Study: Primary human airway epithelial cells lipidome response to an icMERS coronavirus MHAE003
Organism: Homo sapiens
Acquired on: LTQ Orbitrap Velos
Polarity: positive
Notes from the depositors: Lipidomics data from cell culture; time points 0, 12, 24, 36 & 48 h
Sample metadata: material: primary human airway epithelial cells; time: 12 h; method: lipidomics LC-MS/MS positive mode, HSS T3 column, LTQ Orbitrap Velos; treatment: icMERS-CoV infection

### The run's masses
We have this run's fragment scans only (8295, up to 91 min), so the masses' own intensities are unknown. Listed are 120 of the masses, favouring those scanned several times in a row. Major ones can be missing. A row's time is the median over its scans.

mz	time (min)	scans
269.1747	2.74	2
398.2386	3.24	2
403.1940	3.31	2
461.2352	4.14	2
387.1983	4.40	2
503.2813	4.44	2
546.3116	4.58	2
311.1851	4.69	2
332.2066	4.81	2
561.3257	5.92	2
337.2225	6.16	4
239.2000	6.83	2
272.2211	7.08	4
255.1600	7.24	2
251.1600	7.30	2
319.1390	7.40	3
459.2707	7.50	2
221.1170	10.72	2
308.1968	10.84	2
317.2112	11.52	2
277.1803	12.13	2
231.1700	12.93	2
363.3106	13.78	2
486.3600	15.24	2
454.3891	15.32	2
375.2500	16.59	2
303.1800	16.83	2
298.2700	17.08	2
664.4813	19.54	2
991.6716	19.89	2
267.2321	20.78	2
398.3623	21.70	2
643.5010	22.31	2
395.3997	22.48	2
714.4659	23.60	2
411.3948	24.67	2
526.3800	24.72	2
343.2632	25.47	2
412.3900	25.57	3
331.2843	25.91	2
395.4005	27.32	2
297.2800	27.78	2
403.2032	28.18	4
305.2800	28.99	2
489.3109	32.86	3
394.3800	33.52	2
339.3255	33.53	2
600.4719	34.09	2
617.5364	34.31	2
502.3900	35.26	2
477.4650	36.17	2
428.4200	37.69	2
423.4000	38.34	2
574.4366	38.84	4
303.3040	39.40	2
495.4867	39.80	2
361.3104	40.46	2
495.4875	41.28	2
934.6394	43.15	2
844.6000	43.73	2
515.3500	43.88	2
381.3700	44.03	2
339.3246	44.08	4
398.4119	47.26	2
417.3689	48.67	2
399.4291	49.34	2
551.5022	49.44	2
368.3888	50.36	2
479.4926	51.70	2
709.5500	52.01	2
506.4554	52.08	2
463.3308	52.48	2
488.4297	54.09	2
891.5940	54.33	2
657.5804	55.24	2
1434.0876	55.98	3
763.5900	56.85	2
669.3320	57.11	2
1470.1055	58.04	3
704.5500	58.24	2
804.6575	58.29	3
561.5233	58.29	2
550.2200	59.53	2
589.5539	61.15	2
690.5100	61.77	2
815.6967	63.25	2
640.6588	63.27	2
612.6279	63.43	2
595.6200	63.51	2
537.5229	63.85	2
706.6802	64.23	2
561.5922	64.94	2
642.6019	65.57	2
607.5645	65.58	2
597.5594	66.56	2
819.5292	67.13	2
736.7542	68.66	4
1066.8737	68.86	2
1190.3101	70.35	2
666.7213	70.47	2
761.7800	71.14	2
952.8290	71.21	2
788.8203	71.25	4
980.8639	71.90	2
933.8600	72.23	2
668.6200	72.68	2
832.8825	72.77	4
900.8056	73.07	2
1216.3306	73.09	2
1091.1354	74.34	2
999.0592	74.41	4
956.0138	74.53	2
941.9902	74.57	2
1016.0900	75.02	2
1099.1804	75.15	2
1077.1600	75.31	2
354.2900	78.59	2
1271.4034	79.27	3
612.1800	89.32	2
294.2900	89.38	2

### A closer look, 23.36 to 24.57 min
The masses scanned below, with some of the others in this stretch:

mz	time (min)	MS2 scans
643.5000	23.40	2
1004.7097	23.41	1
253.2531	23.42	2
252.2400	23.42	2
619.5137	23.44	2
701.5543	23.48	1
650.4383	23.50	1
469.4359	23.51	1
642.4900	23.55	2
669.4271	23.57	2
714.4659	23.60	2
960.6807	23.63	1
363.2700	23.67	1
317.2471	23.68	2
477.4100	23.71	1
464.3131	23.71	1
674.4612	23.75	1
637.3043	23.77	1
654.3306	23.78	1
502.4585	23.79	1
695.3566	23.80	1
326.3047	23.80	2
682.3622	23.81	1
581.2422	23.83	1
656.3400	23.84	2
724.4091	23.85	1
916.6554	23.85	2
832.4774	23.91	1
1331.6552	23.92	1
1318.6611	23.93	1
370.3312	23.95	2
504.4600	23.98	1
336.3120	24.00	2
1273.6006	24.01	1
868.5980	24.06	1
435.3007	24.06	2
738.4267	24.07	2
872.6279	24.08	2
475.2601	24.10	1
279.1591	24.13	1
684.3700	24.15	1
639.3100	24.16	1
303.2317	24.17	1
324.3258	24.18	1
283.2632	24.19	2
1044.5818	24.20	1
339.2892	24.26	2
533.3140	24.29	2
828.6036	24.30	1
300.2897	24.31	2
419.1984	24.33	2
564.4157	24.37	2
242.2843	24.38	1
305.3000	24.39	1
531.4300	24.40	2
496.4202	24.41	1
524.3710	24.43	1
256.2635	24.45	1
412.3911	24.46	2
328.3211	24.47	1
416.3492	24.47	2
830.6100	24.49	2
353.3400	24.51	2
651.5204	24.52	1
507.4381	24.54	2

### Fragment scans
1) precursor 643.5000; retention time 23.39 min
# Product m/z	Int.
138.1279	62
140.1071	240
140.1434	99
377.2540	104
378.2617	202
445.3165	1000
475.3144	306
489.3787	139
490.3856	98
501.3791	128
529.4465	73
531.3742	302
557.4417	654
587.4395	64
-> Reads as inorganic or metal-containing ion. This scan alone may not settle the call. Confidence 0.78.

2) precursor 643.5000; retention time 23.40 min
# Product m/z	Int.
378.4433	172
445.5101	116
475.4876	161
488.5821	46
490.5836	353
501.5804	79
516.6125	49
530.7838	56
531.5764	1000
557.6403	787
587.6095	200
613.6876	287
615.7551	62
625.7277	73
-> Reads as inorganic or metal-containing ion. Confidence 0.80.

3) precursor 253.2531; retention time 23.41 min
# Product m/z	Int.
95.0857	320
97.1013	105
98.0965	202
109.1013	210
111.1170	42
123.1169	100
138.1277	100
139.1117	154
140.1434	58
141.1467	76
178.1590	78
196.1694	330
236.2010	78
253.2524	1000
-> Tentative composition C17H33O+. Confidence 0.65.
Peak assignments: 253.2524 = C17H33O+ (precursor) | 139.1117 = C9H15O+ | 123.1169 = C9H15+ | 111.1170 = C8H15+ | 109.1013 = C8H13+ | 97.1013 = C7H13+ | 95.0857 = C7H11+

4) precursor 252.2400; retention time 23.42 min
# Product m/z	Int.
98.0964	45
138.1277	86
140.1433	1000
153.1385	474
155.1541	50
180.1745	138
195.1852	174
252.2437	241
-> Ion C15H30N3+, likely [M+H]+ of C15H29N3; structure open. Confidence 0.76.
Peak assignments: 252.2437 = C15H30N3+ (precursor) | 195.1852 = C12H23N2+ loss of C3H7N | 180.1745 = C12H22N+ loss of C3H8N2 | 155.1541 = C9H19N2+ loss of C6H11N | 153.1385 = C9H17N2+ loss of C6H13N | 140.1433 = C9H18N+ | 138.1277 = C9H16N+ | 98.0964 = C6H12N+

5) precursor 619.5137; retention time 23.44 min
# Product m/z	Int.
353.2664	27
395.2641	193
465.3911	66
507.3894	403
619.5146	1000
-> Reads as inorganic or metal-containing ion. This scan alone may not settle the call. Confidence 0.78.

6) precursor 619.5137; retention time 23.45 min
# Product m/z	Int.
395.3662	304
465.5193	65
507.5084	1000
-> Reads as inorganic or metal-containing ion. Confidence 0.65.

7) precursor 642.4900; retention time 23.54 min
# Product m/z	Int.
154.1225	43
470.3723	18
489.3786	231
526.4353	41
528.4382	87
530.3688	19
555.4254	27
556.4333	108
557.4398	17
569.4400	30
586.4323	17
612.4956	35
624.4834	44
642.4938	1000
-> Ranked ion formulas (unconfirmed): C36H68NO8+ 0.09. Precursor loses H2O to 624.4834.

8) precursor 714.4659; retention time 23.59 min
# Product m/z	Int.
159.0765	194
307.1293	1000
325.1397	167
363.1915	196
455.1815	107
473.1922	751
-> [M+NH4]+ of C40H60N2O8, probably Antioxidant 697, CC(C)(C)c1cc(CCC(=O)OCCNC(=O)C(=O)NCCOC(=O)CCc2cc(C(C)(C)C)c(O)c(C(C)(C)C)c2)cc(C(C)(C)C)c1O. Confidence 0.83.
Peak assignments: 473.1922 = C24H29N2O8+ | 363.1915 = C19H27N2O5+ | 325.1397 = C15H21N2O6+ | 307.1293 = C15H19N2O5+ | 159.0765 = C6H11N2O3+
Candidates for C40H60N2O8 [M+NH4]+, with the chance of each: Antioxidant 697, CC(C)(C)c1cc(CCC(=O)OCCNC(=O)C(=O)NCCOC(=O)CCc2cc(C(C)(C)C)c(O)c(C(C)(C)C)c2)cc(C(C)(C)C)c1O 83% | not listed 17%

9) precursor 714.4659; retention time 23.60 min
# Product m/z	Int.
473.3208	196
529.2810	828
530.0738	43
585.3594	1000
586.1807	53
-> [M+NH4]+ of C40H60N2O8, probably Antioxidant 697, CC(C)(C)c1cc(CCC(=O)OCCNC(=O)C(=O)NCCOC(=O)CCc2cc(C(C)(C)C)c(O)c(C(C)(C)C)c2)cc(C(C)(C)C)c1O. This scan alone may not settle the call. Confidence 0.78.
Peak assignments: 585.3594 = C38H49O5+ | 529.2810 = C30H41O8+ | 473.3208 = C24H45N2O7+
Candidates for C40H60N2O8 [M+NH4]+, with the chance of each: Antioxidant 697, CC(C)(C)c1cc(CCC(=O)OCCNC(=O)C(=O)NCCOC(=O)CCc2cc(C(C)(C)C)c(O)c(C(C)(C)C)c2)cc(C(C)(C)C)c1O 78% | not listed 22%

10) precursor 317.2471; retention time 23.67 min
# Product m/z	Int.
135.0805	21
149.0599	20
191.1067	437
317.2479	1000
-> Ion formula C21H33O2+; adduct and structure open. Confidence 0.99.
Peak assignments: 317.2479 = C21H33O2+ (precursor) | 191.1067 = C12H15O2+ | 149.0599 = C9H9O2+ | 135.0805 = C9H11O+

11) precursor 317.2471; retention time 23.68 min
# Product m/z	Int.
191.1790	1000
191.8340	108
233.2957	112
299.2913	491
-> Tentative composition C21H33O2+. Confidence 0.81.
Peak assignments: 191.1790 = C14H23+

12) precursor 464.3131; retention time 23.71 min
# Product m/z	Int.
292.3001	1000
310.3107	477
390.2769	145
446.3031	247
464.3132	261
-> Lipid LPE O-18:2 (C23H46NO6P, [M+H]+); chains and positions are not fixed. Confidence 0.95.
Peak assignments: 464.3132 = C23H47NO6P+ (precursor) | 446.3031 = C23H45NO5P+ loss of H2O | 390.2769 = C20H41NO4P+ loss of C3H6O2 | 310.3107 = C20H40NO+ | 292.3001 = C20H38N+

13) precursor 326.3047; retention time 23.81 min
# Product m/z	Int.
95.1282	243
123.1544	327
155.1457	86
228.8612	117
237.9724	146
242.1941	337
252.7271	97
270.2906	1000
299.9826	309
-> Ion formula C20H40NO2+; adduct and structure open. Much of the strong signal is not assigned to this ion.

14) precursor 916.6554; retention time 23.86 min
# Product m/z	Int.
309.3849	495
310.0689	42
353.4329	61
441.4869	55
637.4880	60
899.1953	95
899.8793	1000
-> Tentative composition C46H94NO16+. This scan alone may not settle the call. Much of the strong signal is not assigned to this ion.

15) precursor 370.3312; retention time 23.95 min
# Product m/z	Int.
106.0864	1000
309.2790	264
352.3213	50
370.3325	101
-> Likely the lipid FA 18:1 amide of diethanolamine (C22H43NO3, [M+H]+). Confidence 0.73.
Peak assignments: 370.3325 = C22H44NO3+ (precursor) | 352.3213 = C22H42NO2+ loss of H2O | 309.2790 = C20H37O2+ loss of C2H7NO | 106.0864 = C4H12NO2+

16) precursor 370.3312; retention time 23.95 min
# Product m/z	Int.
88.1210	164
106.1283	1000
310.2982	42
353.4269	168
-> Tentative composition C22H44NO3+. Much of the strong signal is not assigned to this ion.

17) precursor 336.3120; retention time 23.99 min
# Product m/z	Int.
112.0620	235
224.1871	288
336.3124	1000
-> [M+H]+ of C19H37N5; best candidate, uncertain: CC(C)(C)CC(C)(C)Nc1ncnc(NC(C)(C)CC(C)(C)C)n1. Confidence 0.51.
Peak assignments: 336.3124 = C19H38N5+ (precursor) | 224.1871 = C11H22N5+
Candidates for C19H37N5 [M+H]+, with the chance of each: CC(C)(C)CC(C)(C)Nc1ncnc(NC(C)(C)CC(C)(C)C)n1 51% | 2-N,4-N-bis(2-ethylhexyl)-1,3,5-triazine-2,4-diamine, CCCCC(CC)CNc1ncnc(NCC(CC)CCCC)n1 6% | CCC(C)(C)C(C)(C)Nc1ncnc(NC(C)(C)C(C)(C)CC)n1 3% | not listed 40%

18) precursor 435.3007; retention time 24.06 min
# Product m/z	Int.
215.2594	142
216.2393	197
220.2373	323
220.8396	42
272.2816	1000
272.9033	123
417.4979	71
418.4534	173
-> Ion formula C28H39N2O2+; adduct and structure open. This scan alone may not settle the call.

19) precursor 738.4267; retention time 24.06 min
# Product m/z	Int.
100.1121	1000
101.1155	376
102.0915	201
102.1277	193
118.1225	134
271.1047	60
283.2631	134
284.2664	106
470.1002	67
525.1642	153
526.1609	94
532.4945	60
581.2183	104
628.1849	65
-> Small ions: 118.1225 C6H16NO+, 102.1277 C6H16N+, 100.1121 C6H14N+.

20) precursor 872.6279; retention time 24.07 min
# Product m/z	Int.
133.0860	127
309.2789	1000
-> Ion C44H90NO15+, likely [M+NH4]+ of C44H86O15; structure open. Confidence 0.91.
Peak assignments: 309.2789 = C20H37O2+ | 133.0860 = C6H13O3+
Candidates for C44H86O15 [M+NH4]+, with the chance of each: CCCCCCCCC=CCCCCCCCC(=O)OCCOCCOCCOCCOCCOCCOCCOCCOCCOCCOCCOCCOCCO (in silico) 20% | not listed 80%

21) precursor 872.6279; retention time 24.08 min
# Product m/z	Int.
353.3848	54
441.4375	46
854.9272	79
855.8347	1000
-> Ion formula C44H90NO15+; adduct and structure open. This scan alone may not settle the call. Much of the strong signal is not assigned to this ion.

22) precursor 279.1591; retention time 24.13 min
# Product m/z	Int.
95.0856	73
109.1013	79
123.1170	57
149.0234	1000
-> C16H22O4, [M+H]+: Dibutyl phthalate or an isomer (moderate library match). CCCCOC(=O)c1ccccc1C(=O)OCCCC.
Peak assignments: 149.0234 = C8H5O3+ | 123.1170 = C9H15+ | 109.1013 = C8H13+ | 95.0856 = C7H11+

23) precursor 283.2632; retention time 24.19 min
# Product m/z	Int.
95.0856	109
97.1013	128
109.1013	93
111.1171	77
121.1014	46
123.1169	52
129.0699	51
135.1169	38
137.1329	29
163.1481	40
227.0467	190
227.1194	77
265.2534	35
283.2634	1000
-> Ion C18H35O2+, likely [M+H]+ of C18H34O2; structure open. Confidence 0.74.
Peak assignments: 283.2634 = C18H35O2+ (precursor) | 265.2534 = C18H33O+ loss of H2O | 137.1329 = C10H17+ | 135.1169 = C10H15+ | 123.1169 = C9H15+ | 121.1014 = C9H13+ | 111.1171 = C8H15+ | 109.1013 = C8H13+ | 97.1013 = C7H13+ | 95.0856 = C7H11+

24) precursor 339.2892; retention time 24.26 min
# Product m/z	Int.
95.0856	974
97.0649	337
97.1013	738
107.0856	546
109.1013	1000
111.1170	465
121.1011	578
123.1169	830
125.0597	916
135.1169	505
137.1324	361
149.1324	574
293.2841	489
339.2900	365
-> Ion C21H39O3+, likely [M+H]+ of C21H38O3; structure open. Confidence 0.85.
Peak assignments: 339.2900 = C21H39O3+ (precursor) | 293.2841 = C20H37O+ loss of CH2O2 | 149.1324 = C11H17+ | 137.1324 = C10H17+ | 135.1169 = C10H15+ | 125.0597 = C7H9O2+ | 123.1169 = C9H15+ | 121.1011 = C9H13+ | 111.1170 = C8H15+ | 109.1013 = C8H13+ | 107.0856 = C8H11+ | 97.1013 = C7H13+ | 97.0649 = C6H9O+ | 95.0856 = C7H11+

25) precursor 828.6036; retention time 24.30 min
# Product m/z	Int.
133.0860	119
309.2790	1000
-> Ion C42H86NO14+, likely [M+NH4]+ of C42H82O14; structure open. Confidence 0.97.
Peak assignments: 309.2790 = C20H37O2+ | 133.0860 = C6H13O3+
Candidates for C42H82O14 [M+NH4]+, with the chance of each: CCCCCCCCC=CCCCCCCCC(=O)OCCOCCOCCOCCOCCOCCOCCOCCOCCOCCOCCOCCO 49% | CCCCCCCCC=CCCCCCCCC(=O)C(O)COCCOCCOCCOCCOCCOCCOCCOCCOCCOCCOCCO 13% | not listed 38%

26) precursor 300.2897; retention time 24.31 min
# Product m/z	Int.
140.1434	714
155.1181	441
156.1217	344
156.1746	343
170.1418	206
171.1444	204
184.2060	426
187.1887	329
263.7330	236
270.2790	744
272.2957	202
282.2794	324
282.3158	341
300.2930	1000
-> Ion C18H38NO2+, likely [M+H]+ of C18H37NO2; structure open. Confidence 0.82.
Peak assignments: 300.2930 = C18H38NO2+ (precursor) | 282.2794 = C18H36NO+ loss of H2O | 272.2957 = C17H38NO+ loss of CO | 270.2790 = C17H36NO+ loss of CH2O | 184.2060 = C12H26N+ | 156.1746 = C10H22N+ | 140.1434 = C9H18N+

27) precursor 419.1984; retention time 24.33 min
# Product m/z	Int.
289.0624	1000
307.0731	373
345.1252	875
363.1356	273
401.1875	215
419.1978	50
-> Tentative composition C23H32O5P+. Confidence 0.68.
Peak assignments: 419.1978 = C23H32O5P+ (precursor) | 401.1875 = C23H30O4P+ loss of H2O | 363.1356 = C19H24O5P+ loss of C4H8 | 345.1252 = C19H22O4P+ loss of C4H10O | 307.0731 = C15H16O5P+ | 289.0624 = C15H14O4P+

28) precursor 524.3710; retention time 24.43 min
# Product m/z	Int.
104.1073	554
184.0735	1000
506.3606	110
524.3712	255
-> LPC 18:0, C26H54NO7P, [M+H]+; lysophosphatidylcholine by its class-specific fragments. The spectrum gives chain length, not branching or attachment site.
Peak assignments: 524.3712 = C26H55NO7P+ (precursor) | 506.3606 = C26H53NO6P+ loss of H2O | 184.0735 = C5H15NO4P+ | 104.1073 = C5H14NO+

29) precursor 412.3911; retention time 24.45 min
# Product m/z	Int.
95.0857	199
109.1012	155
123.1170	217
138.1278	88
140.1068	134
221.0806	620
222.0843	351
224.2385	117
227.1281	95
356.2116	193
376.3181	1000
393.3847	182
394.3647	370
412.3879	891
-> Small ions: 138.1278 C9H16N+, 123.1170 C9H15+, 109.1012 C8H13+, 95.0857 C7H11+.

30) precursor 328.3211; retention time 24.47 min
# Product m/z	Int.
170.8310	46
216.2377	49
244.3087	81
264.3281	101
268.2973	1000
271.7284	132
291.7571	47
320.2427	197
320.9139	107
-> Tentative composition C20H42NO2+.

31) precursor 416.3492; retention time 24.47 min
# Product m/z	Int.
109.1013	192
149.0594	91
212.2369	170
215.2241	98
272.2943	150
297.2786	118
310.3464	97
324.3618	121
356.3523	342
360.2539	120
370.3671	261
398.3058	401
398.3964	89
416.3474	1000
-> Small ions: 109.1013 C8H13+.

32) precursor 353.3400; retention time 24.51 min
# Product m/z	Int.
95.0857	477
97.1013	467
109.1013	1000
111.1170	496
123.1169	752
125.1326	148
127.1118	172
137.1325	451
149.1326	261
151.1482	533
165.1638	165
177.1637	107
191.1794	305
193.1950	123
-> Ion C23H45O2+, likely [M+H]+ of C23H44O2; structure open. Confidence 0.93.
Peak assignments: 193.1950 = C14H25+ | 191.1794 = C14H23+ | 177.1637 = C13H21+ | 165.1638 = C12H21+ | 151.1482 = C11H19+ | 149.1326 = C11H17+ | 137.1325 = C10H17+ | 127.1118 = C8H15O+ | 125.1326 = C9H17+ | 123.1169 = C9H15+ | 111.1170 = C8H15+ | 109.1013 = C8H13+ | 97.1013 = C7H13+ | 95.0857 = C7H11+

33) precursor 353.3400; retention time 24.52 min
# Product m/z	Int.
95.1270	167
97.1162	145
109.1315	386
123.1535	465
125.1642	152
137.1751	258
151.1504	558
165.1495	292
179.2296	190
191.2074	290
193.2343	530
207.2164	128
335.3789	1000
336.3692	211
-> Ion formula C23H45O2+; adduct and structure open. This scan alone may not settle the call. Much of the strong signal is not assigned to this ion.

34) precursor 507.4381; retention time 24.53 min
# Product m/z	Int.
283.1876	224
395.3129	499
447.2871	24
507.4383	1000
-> Ranked ion formulas (unconfirmed): C30H60NaO4+ 0.11.

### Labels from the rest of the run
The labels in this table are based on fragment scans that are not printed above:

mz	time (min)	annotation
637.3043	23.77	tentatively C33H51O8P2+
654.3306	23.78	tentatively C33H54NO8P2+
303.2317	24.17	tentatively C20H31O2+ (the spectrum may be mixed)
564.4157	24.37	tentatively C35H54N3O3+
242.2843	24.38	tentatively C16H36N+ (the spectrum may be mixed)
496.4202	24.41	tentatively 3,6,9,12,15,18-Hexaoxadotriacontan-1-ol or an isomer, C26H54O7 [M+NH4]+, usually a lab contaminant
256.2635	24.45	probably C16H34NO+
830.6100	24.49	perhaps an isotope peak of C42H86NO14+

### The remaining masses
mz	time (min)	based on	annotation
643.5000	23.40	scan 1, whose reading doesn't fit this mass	unknown
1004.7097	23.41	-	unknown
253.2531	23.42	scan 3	tentatively C17H33O+
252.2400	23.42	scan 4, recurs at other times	probably C15H29N3 [M+H]+ (perhaps background, or a peak's tail)
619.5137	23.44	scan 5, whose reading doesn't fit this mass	unknown
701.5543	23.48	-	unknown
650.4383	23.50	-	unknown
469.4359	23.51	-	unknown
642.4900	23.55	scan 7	unknown
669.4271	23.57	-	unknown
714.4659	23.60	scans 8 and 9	likely Antioxidant 697, C40H60N2O8 [M+NH4]+, usually a lab contaminant
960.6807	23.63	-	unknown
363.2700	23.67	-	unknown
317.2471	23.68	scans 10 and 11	C21H33O2+
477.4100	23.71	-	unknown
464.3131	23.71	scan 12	LPE O-18:2, C23H46NO6P [M+H]+
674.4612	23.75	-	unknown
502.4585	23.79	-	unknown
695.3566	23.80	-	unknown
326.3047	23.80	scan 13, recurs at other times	probably C20H40NO2+ (the spectrum may be mixed) (perhaps background, or a peak's tail)
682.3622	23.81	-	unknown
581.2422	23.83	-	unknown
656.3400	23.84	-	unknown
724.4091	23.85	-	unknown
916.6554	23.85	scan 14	tentatively C46H94NO16+ (the spectrum may be mixed)
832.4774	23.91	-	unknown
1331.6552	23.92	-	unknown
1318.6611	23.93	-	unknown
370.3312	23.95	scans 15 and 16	likely FA 18:1 amide of diethanolamine, C22H43NO3 [M+H]+, usually a lab contaminant
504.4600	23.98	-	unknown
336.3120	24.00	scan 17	tentatively CC(C)(C)CC(C)(C)Nc1ncnc(NC(C)(C)CC(C)(C)C)n1, C19H37N5 [M+H]+, usually a lab contaminant
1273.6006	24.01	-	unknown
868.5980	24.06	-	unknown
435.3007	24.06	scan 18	probably C28H39N2O2+
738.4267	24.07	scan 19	unknown
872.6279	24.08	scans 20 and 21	probably C44H86O15 [M+NH4]+
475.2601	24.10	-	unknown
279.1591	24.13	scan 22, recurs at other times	tentatively Dibutyl phthalate or an isomer, C16H22O4 [M+H]+, usually a lab contaminant (perhaps background, or a peak's tail)
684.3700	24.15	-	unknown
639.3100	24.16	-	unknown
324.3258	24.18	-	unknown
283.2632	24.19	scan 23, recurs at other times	probably C18H34O2 [M+H]+ (perhaps background, or a peak's tail)
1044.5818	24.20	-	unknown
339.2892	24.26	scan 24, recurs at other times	probably C21H38O3 [M+H]+ (perhaps background, or a peak's tail)
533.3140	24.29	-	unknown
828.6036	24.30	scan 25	probably C42H82O14 [M+NH4]+
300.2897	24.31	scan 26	probably C18H37NO2 [M+H]+
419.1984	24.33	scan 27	tentatively C23H32O5P+
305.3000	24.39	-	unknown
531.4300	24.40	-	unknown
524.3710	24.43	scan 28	LPC 18:0, C26H54NO7P [M+H]+
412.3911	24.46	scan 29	unknown
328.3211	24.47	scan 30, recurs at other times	tentatively C20H42NO2+ (perhaps background, or a peak's tail)
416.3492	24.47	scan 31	unknown
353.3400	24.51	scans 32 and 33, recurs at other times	probably C23H44O2 [M+H]+ (perhaps background, or a peak's tail)
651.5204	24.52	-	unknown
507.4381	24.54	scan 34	unknown